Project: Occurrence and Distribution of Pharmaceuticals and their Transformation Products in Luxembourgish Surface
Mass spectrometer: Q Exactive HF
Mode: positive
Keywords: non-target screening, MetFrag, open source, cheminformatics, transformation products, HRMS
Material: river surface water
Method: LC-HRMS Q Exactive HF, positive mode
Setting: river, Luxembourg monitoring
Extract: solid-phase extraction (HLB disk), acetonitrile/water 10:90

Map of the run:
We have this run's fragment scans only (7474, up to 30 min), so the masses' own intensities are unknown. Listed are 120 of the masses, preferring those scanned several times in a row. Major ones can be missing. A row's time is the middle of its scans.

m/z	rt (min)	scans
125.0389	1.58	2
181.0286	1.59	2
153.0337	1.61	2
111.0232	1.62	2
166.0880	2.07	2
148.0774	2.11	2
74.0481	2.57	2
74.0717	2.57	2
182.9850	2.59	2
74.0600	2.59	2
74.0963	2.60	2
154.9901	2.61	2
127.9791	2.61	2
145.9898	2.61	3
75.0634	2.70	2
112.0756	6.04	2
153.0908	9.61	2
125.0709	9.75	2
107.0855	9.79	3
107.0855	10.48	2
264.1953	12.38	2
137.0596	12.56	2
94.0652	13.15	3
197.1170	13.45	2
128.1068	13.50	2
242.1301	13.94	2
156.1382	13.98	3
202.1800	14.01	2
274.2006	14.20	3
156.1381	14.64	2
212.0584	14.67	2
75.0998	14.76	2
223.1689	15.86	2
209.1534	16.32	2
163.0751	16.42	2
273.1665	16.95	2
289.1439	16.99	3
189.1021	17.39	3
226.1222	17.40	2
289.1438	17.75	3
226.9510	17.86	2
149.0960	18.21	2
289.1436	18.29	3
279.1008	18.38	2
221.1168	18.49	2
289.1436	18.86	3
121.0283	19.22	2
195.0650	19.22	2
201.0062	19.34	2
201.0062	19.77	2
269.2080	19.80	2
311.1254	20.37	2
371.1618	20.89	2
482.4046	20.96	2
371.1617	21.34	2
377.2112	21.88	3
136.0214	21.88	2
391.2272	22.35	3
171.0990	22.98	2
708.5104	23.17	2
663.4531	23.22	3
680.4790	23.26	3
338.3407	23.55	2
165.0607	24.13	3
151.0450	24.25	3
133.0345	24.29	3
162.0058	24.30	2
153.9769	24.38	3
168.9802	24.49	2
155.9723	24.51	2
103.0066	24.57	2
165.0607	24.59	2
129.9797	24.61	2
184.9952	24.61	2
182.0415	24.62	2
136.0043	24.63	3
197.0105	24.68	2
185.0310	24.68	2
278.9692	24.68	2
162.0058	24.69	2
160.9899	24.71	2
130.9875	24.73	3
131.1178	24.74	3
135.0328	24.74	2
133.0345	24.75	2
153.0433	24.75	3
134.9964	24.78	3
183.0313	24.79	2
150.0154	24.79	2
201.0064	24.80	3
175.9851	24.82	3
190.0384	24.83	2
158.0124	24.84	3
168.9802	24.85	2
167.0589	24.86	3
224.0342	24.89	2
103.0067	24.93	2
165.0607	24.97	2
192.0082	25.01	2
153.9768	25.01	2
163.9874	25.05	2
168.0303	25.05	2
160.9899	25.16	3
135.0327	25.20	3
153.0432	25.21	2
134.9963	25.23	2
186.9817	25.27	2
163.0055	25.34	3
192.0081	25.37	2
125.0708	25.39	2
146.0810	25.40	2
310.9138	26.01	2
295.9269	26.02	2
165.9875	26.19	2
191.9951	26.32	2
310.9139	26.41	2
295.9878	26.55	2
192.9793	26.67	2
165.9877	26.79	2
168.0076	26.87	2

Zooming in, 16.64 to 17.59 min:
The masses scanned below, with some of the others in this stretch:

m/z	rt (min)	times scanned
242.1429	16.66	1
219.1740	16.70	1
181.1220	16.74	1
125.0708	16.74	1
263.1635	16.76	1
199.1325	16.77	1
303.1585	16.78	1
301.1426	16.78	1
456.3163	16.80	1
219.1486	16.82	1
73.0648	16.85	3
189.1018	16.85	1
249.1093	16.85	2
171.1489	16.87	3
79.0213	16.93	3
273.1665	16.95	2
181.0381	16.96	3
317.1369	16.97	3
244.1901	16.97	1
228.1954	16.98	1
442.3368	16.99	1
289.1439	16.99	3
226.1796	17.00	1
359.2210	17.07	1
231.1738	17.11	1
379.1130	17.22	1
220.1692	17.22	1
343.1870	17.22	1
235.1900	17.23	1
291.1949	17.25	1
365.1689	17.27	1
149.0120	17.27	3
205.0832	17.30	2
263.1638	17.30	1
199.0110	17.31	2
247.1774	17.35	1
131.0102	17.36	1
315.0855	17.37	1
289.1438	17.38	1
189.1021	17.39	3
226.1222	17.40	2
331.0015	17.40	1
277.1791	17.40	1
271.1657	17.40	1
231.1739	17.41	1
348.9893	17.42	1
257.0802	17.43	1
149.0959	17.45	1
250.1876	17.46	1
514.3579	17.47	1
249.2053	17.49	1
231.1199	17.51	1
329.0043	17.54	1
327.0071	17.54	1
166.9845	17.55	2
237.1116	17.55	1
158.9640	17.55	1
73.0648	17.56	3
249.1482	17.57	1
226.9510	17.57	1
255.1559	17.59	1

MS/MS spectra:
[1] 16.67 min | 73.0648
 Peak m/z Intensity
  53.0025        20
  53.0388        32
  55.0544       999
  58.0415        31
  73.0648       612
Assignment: C4H9O+; most likely C4H8O as [M+H]+. No structure assigned.
Candidates for C4H8O [M+H]+, with the chance of each:
  Butanone, CCC(C)=O 47%
  2-methylpropanal, CC(C)C=O 11%
  not listed 42%
Annotated peaks:
  55.0544 = C4H7+
  73.0648 = C4H9O+ (precursor)

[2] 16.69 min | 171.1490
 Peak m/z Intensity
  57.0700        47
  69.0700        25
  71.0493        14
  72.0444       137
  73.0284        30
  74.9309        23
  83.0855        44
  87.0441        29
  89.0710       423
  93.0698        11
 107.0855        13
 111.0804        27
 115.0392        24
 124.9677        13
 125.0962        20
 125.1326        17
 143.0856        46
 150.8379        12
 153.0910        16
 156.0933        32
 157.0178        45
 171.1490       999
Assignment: [M+H]+ of C9H18N2O; a weak lead is 3-Cyclohexyl-1,1-dimethylurea, CN(C)C(=O)NC1CCCCC1 or something close to it.
Candidates for C9H18N2O [M+H]+, with the chance of each:
  3-Cyclohexyl-1,1-dimethylurea, CN(C)C(=O)NC1CCCCC1 37%
  not listed 63%
Annotated peaks:
  57.0700 = C4H9+
  69.0700 = C5H9+
  72.0444 = C3H6NO+
  83.0855 = C6H11+
  89.0710 = C3H9N2O+
  111.0804 = C7H11O+
  125.0962 = C8H13O+
  171.1490 = C9H19N2O+ (precursor)

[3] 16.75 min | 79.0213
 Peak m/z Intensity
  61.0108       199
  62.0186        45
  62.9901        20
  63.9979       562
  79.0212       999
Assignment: Dimethyl sulfoxide, C[S+](C)[O-]; C2H6OS, [M+H]+. No standard was run.
Candidates for C2H6OS [M+H]+, with the chance of each:
  Dimethyl sulfoxide, C[S+](C)[O-] 90%
  not listed 10%
Annotated peaks:
  61.0108 = C2H5S+
  79.0212 = C2H7OS+ (precursor)

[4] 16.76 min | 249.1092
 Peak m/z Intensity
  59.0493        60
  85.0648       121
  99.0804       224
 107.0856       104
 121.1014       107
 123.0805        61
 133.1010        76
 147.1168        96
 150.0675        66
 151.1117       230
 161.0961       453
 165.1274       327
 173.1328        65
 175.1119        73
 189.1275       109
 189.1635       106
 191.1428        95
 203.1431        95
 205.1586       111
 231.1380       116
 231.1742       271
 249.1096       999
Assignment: Best ion formula, uncertain: C12H18NaO4+. This ion alone may not settle the call.
Annotated peaks:
  59.0493 = C3H7O+
  85.0648 = C5H9O+
  99.0804 = C6H11O+
  107.0856 = C8H11+
  121.1014 = C9H13+
  123.0805 = C8H11O+
  133.1010 = C10H13+
  147.1168 = C11H15+
  150.0675 = C9H10O2+•
  151.1117 = C10H15O+
  161.0961 = C11H13O+
  165.1274 = C11H17O+
  175.1119 = C12H15O+
  249.1096 = C12H18NaO4+ (precursor)

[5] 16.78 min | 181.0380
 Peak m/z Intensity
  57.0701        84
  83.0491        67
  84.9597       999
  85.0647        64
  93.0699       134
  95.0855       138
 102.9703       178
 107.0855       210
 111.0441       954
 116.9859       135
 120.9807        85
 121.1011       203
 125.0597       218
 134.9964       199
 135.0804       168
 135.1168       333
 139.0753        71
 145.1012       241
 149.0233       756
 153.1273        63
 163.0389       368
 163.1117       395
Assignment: Reads as calcium adduct ion (CaC4H13O5+). This scan alone may not settle the call.

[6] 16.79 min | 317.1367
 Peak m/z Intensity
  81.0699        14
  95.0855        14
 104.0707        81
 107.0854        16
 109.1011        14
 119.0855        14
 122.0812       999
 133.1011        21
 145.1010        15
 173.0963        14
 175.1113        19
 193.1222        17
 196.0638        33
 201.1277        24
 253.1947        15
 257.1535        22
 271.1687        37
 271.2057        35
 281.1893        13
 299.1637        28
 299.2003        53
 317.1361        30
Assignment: Small ions: 122.0812 C4H12NO3+, 104.0707 C4H10NO2+. Tentative formulas, best first: C12H22N4O4P+ 0.18. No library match.

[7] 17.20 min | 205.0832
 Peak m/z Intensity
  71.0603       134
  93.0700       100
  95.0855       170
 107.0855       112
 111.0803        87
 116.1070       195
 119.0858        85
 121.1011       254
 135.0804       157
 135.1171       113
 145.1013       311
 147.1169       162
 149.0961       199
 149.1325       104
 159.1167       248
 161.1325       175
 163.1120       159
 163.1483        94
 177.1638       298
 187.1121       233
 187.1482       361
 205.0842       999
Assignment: Best ion formula, uncertain: C10H14NaO3+. This ion alone may not settle the call.

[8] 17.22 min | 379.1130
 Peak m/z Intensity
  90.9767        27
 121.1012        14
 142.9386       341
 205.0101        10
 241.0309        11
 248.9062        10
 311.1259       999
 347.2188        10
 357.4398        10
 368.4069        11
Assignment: Best ion formula, uncertain: C18H20FN2O4S+. This ion alone may not settle the call. Much of the strong signal is not assigned to this ion.

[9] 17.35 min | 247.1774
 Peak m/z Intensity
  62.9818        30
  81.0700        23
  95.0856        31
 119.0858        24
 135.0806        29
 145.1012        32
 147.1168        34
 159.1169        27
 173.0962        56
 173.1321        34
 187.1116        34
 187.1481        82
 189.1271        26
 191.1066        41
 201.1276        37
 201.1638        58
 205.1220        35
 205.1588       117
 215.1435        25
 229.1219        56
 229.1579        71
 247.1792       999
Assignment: Best ion formula, uncertain: C13H24N2NaO+. This ion alone may not settle the call.

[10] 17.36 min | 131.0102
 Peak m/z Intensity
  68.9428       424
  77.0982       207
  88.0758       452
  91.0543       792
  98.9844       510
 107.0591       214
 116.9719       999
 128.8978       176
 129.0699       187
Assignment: Likely inorganic or metal-containing ion. This scan alone may not settle the call.

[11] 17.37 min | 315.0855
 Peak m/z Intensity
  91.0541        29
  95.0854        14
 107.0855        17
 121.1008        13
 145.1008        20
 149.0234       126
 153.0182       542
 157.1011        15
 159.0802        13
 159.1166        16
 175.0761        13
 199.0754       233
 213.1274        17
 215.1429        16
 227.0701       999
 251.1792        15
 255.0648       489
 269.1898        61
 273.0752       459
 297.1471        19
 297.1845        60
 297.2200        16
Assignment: Likely CC(=O)OC1C(=O)c2c(O)cc(O)cc2OC1c1ccccc1 (C17H14O6, [M+H]+).
Candidates for C17H14O6 [M+H]+, with the chance of each:
  CC(=O)OC1C(=O)c2c(O)cc(O)cc2OC1c1ccccc1 84%
  not listed 16%
Annotated peaks:
  149.0234 = C8H5O3+
  153.0182 = C7H5O4+
  199.0754 = C13H11O2+
  227.0701 = C14H11O3+
  255.0648 = C15H11O4+ from *C1C(=O)c2c(O)cc(O)cc2OC1c1ccccc1
  273.0752 = C15H13O5+

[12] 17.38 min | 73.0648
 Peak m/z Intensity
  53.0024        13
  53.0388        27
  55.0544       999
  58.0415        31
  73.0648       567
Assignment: C4H9O+; most likely C4H8O as [M+H]+. No structure assigned. Class: Organooxygen compounds.
Candidates for C4H8O [M+H]+, with the chance of each:
  Butanone, CCC(C)=O 47%
  2-methylpropanal, CC(C)C=O 11%
  not listed 42%
Annotated peaks:
  55.0544 = C4H7+
  73.0648 = C4H9O+ (precursor)

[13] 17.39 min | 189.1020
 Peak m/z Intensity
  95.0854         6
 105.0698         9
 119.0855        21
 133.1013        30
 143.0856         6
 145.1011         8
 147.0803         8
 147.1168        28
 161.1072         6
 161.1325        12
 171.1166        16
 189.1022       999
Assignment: Best ion formula, uncertain: C11H13N2O+.
Candidates for C11H12N2O [M+H]+, with the chance of each:
  Antipyrine, Cc1cc(=O)n(-c2ccccc2)n1C 21%
  not listed 79%
Annotated peaks:
  95.0854 = C7H11+
  105.0698 = C8H9+
  119.0855 = C9H11+
  133.1013 = C10H13+
  147.0803 = C10H11O+
  161.1072 = C10H13N2+
  189.1022 = C11H13N2O+ (precursor)

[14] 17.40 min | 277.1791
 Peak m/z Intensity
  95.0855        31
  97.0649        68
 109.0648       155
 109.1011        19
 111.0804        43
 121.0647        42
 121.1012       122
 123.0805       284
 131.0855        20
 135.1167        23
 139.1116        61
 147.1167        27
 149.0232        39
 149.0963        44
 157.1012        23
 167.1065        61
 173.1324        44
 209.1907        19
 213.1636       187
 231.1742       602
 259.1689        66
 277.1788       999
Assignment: [M+H]+ of C17H24O3; best candidate, uncertain: 13-Keto-8(14)-Podocarpen-18-oic acid, CC1(C(=O)O)CCCC2(C)C3CCC(=O)C=C3CCC12.
Candidates for C17H24O3 [M+H]+, with the chance of each:
  13-Keto-8(14)-Podocarpen-18-oic acid, CC1(C(=O)O)CCCC2(C)C3CCC(=O)C=C3CCC12 59%
  CC1(C(=O)O)CCC2C(CCC3=CC(=O)CCC32C)C1 4%
  CC(C)=C1CC(C)(C(=O)O)C23CCCC12CC(=O)CC3 3%
  not listed 34%
Annotated peaks:
  95.0855 = C7H11+
  97.0649 = C6H9O+
  109.0648 = C7H9O+
  111.0804 = C7H11O+
  121.0647 = C8H9O+
  121.1012 = C9H13+
  123.0805 = C8H11O+
  139.1116 = C9H15O+
  147.1167 = C11H15+
  149.0232 = C8H5O3+
  149.0963 = C10H13O+
  167.1065 = C10H15O2+
  173.1324 = C13H17+
  213.1636 = C16H21+
  231.1742 = C16H23O+
  259.1689 = C17H23O2+
  277.1788 = C17H25O3+ (precursor)

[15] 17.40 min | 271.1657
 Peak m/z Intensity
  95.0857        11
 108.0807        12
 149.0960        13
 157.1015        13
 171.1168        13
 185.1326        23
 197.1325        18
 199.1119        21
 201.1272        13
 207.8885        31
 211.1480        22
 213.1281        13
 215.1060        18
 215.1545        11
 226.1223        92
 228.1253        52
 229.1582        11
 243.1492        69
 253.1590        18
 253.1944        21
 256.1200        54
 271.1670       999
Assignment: Best ion formula, uncertain: C13H23N2O4+. The call may need more than this one scan.

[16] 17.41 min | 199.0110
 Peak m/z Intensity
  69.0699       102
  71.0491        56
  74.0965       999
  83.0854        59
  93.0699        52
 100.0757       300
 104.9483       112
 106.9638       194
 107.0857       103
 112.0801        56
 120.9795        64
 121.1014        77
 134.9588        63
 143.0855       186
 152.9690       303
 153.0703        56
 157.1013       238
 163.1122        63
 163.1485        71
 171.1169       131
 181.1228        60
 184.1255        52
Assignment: Reads as nickel adduct ion (NiC4H13O5+).

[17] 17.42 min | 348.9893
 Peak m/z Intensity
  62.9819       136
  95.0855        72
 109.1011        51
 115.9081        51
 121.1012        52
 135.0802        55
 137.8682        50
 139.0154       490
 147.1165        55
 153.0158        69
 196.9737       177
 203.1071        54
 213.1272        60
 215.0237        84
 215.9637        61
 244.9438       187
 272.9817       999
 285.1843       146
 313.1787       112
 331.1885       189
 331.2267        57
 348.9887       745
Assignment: [M+Na]+ of C9H18Cl3O4P; probably Tris(1-chloro-2-propyl)phosphate, CC(CCl)OP(=O)(OC(C)CCl)OC(C)CCl or a near isomer.
Candidates for C9H18Cl3O4P [M+Na]+, with the chance of each:
  Tris(1-chloro-2-propyl)phosphate, CC(CCl)OP(=O)(OC(C)CCl)OC(C)CCl 35%
  Tris(3-chloropropyl) phosphate, O=P(OCCCCl)(OCCCCl)OCCCCl 7%
  Tris(2-chloropropyl) phosphate, CC(Cl)COP(=O)(OCC(C)Cl)OCC(C)Cl 5%
  not listed 53%
Annotated peaks:
  95.0855 = C7H11+
  109.1011 = C8H13+
  121.1012 = C9H13+
  135.0802 = C9H11O+
  348.9887 = C9H18Cl3NaO4P+ (precursor)

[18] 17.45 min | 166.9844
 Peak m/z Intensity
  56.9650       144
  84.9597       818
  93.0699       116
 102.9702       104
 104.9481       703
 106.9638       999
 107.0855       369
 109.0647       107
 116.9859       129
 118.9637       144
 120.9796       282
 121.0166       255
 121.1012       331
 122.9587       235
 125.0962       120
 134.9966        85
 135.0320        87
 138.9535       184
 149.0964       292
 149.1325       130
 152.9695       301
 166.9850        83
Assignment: Reads as nickel adduct ion (NiC3H9O4+).

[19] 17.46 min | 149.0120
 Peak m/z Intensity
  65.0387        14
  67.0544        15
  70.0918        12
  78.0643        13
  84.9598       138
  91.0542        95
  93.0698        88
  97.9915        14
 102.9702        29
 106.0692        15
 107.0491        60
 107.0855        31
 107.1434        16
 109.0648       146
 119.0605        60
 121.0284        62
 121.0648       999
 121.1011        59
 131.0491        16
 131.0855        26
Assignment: No formula scored well. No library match.

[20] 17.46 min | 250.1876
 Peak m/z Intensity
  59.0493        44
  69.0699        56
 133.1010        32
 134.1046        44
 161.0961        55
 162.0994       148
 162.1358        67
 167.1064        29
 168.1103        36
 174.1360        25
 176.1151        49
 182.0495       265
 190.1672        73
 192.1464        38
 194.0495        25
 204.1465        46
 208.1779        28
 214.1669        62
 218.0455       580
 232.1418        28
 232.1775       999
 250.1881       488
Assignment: Best ion formula, uncertain: C16H25O2+. The selected precursor is its M+1 isotope peak.

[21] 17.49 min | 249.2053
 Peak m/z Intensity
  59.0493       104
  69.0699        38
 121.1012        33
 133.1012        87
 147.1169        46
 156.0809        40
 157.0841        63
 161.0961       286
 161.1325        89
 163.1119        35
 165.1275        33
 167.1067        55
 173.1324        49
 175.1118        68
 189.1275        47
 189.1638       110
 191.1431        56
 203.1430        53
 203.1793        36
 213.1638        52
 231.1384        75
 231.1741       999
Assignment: Small ions: 59.0493 C3H7O+. No formula scored well. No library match.

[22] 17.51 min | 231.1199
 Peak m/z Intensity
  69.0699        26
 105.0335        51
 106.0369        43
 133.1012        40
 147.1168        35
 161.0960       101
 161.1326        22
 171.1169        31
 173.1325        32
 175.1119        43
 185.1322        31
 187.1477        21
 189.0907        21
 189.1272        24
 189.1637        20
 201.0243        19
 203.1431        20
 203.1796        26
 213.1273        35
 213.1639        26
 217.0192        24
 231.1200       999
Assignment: Small ions: 173.1325 C13H17+, 171.1169 C13H15+, 147.1168 C11H15+, 133.1012 C10H13+, 69.0699 C5H9+. No formula scored well. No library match.

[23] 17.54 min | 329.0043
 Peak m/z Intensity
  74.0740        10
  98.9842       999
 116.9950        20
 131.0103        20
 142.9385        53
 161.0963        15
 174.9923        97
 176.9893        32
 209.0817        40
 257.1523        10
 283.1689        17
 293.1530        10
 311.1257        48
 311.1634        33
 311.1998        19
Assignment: C10H14KN2O4S2+; most likely C10H14N2O4S2 as [M+K]+. No structure assigned. This scan alone may not settle the call.
Annotated peaks:
  98.9842 = C2H4KO2+
  142.9385 = C3H4KS2+

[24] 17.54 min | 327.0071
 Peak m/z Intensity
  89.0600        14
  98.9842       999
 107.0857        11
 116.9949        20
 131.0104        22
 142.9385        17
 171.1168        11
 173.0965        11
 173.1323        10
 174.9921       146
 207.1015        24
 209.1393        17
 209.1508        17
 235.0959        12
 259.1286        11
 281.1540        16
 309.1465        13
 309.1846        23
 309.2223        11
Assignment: The ion is C9H19Cl3O4P+. This scan alone may not settle the call.

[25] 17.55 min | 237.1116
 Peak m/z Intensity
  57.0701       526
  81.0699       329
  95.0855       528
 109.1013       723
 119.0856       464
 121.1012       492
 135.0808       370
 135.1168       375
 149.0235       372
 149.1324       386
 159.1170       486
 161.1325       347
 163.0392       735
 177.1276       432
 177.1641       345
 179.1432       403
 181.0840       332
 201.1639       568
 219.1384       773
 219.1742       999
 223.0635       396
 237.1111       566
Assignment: The ion is C13H17O4+. This scan alone may not settle the call.
Annotated peaks:
  57.0701 = C4H9+
  81.0699 = C6H9+
  95.0855 = C7H11+
  109.1013 = C8H13+
  119.0856 = C9H11+
  121.1012 = C9H13+
  135.0808 = C9H11O+
  135.1168 = C10H15+
  149.0235 = C8H5O3+
  149.1324 = C11H17+
  159.1170 = C12H15+
  163.0392 = C9H7O3+
  237.1111 = C13H17O4+ (precursor)

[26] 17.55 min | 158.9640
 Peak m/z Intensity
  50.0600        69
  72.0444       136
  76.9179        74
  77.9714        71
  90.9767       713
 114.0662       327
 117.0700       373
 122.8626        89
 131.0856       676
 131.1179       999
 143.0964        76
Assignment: Likely salt cluster ion. This scan alone may not settle the call.

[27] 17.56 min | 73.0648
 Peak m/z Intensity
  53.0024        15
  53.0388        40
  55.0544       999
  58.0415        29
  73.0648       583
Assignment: C4H9O+; most likely C4H8O as [M+H]+. No structure assigned.
Candidates for C4H8O [M+H]+, with the chance of each:
  Butanone, CCC(C)=O 47%
  2-methylpropanal, CC(C)C=O 11%
  not listed 42%
Annotated peaks:
  55.0544 = C4H7+
  73.0648 = C4H9O+ (precursor)

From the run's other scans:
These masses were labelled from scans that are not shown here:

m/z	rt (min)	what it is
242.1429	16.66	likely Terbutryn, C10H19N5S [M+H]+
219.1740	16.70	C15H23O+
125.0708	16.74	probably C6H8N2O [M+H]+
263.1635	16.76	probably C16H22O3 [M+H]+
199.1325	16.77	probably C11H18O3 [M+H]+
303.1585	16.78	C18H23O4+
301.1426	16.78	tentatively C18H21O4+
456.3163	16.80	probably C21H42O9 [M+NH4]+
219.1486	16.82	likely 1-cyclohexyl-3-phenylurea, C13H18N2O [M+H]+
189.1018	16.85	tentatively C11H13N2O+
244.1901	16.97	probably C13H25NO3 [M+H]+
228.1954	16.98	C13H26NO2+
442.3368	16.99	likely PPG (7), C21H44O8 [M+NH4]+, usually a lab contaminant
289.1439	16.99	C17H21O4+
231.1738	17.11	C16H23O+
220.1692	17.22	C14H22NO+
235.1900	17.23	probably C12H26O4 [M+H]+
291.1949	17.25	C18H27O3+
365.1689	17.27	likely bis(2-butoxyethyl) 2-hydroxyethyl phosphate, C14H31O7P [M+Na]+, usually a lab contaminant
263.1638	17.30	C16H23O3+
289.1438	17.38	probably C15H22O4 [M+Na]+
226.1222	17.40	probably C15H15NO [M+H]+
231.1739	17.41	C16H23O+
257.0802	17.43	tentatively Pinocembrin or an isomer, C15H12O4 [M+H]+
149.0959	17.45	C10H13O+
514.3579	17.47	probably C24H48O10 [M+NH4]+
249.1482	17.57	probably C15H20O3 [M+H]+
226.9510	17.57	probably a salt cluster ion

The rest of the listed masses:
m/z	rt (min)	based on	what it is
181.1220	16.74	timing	probably [M+H-H2O]+ of the molecule that gives 199.1325 (C11H18O3)
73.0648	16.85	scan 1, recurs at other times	probably C4H8O [M+H]+ (perhaps background, or a peak's tail)
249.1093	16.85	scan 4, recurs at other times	tentatively C12H18NaO4+ (perhaps background, or a peak's tail)
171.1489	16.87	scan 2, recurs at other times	tentatively 3-Cyclohexyl-1,1-dimethylurea or an isomer, C9H18N2O [M+H]+ (perhaps background, or a peak's tail)
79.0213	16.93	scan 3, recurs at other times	Dimethyl sulfoxide, C2H6OS [M+H]+, usually a lab contaminant (perhaps background, or a peak's tail)
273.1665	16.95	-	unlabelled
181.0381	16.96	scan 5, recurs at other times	probably a calcium adduct ion (perhaps background, or a peak's tail)
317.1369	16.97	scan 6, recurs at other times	unlabelled (perhaps background, or a peak's tail)
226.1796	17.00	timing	probably [M+H-H2O]+ of the molecule that gives 244.1901 (C13H25NO3)
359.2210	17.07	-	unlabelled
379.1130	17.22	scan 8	tentatively C18H20FN2O4S+ (the spectrum may be mixed)
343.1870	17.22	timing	probably [M+H]+ of the molecule that gives 365.1689 (likely bis(2-butoxyethyl) 2-hydroxyethyl phosphate), usually a lab contaminant
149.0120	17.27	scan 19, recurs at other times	unlabelled (perhaps background, or a peak's tail)
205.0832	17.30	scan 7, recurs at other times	tentatively C10H14NaO3+ (perhaps background, or a peak's tail)
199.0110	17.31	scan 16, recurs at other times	probably a nickel adduct ion (perhaps background, or a peak's tail)
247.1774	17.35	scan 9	tentatively C13H24N2NaO+
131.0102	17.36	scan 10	probably an inorganic or metal-containing ion
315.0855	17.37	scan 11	likely CC(=O)OC1C(=O)c2c(O)cc(O)cc2OC1c1ccccc1, C17H14O6 [M+H]+
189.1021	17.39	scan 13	tentatively C11H13N2O+
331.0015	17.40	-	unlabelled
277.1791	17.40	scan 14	tentatively 13-Keto-8(14)-Podocarpen-18-oic acid, C17H24O3 [M+H]+
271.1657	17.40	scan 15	tentatively C13H23N2O4+
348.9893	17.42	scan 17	likely Tris(1-chloro-2-propyl)phosphate or an isomer, C9H18Cl3O4P [M+Na]+, usually a lab contaminant
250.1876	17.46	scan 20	perhaps an isotope peak of C16H25O2+
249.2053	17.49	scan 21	unlabelled
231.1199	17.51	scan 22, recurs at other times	unlabelled (perhaps background, or a peak's tail)
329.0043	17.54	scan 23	probably C10H14N2O4S2 [M+K]+
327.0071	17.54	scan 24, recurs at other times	probably C9H19Cl3O4P+ (perhaps background, or a peak's tail)
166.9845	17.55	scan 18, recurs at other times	probably a nickel adduct ion (perhaps background, or a peak's tail)
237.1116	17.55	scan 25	probably C13H17O4+
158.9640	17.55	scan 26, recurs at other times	probably a salt cluster ion (perhaps background, or a peak's tail)
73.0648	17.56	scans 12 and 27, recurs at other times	probably C4H8O [M+H]+ (perhaps background, or a peak's tail)
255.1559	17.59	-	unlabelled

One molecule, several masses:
- At 16.77 min, 2 masses probably come from one molecule, C11H18O3: 199.1325 [M+H]+ and 181.1220 [M+H-H2O]+.
- At 16.97 min, 2 masses probably come from one molecule, C13H25NO3: 244.1901 [M+H]+ and 226.1796 [M+H-H2O]+.
- At 17.27 min, 2 masses probably come from one molecule, likely bis(2-butoxyethyl) 2-hydroxyethyl phosphate (C14H31O7P), usually a lab contaminant: 365.1689 [M+Na]+ and 343.1870 [M+H]+.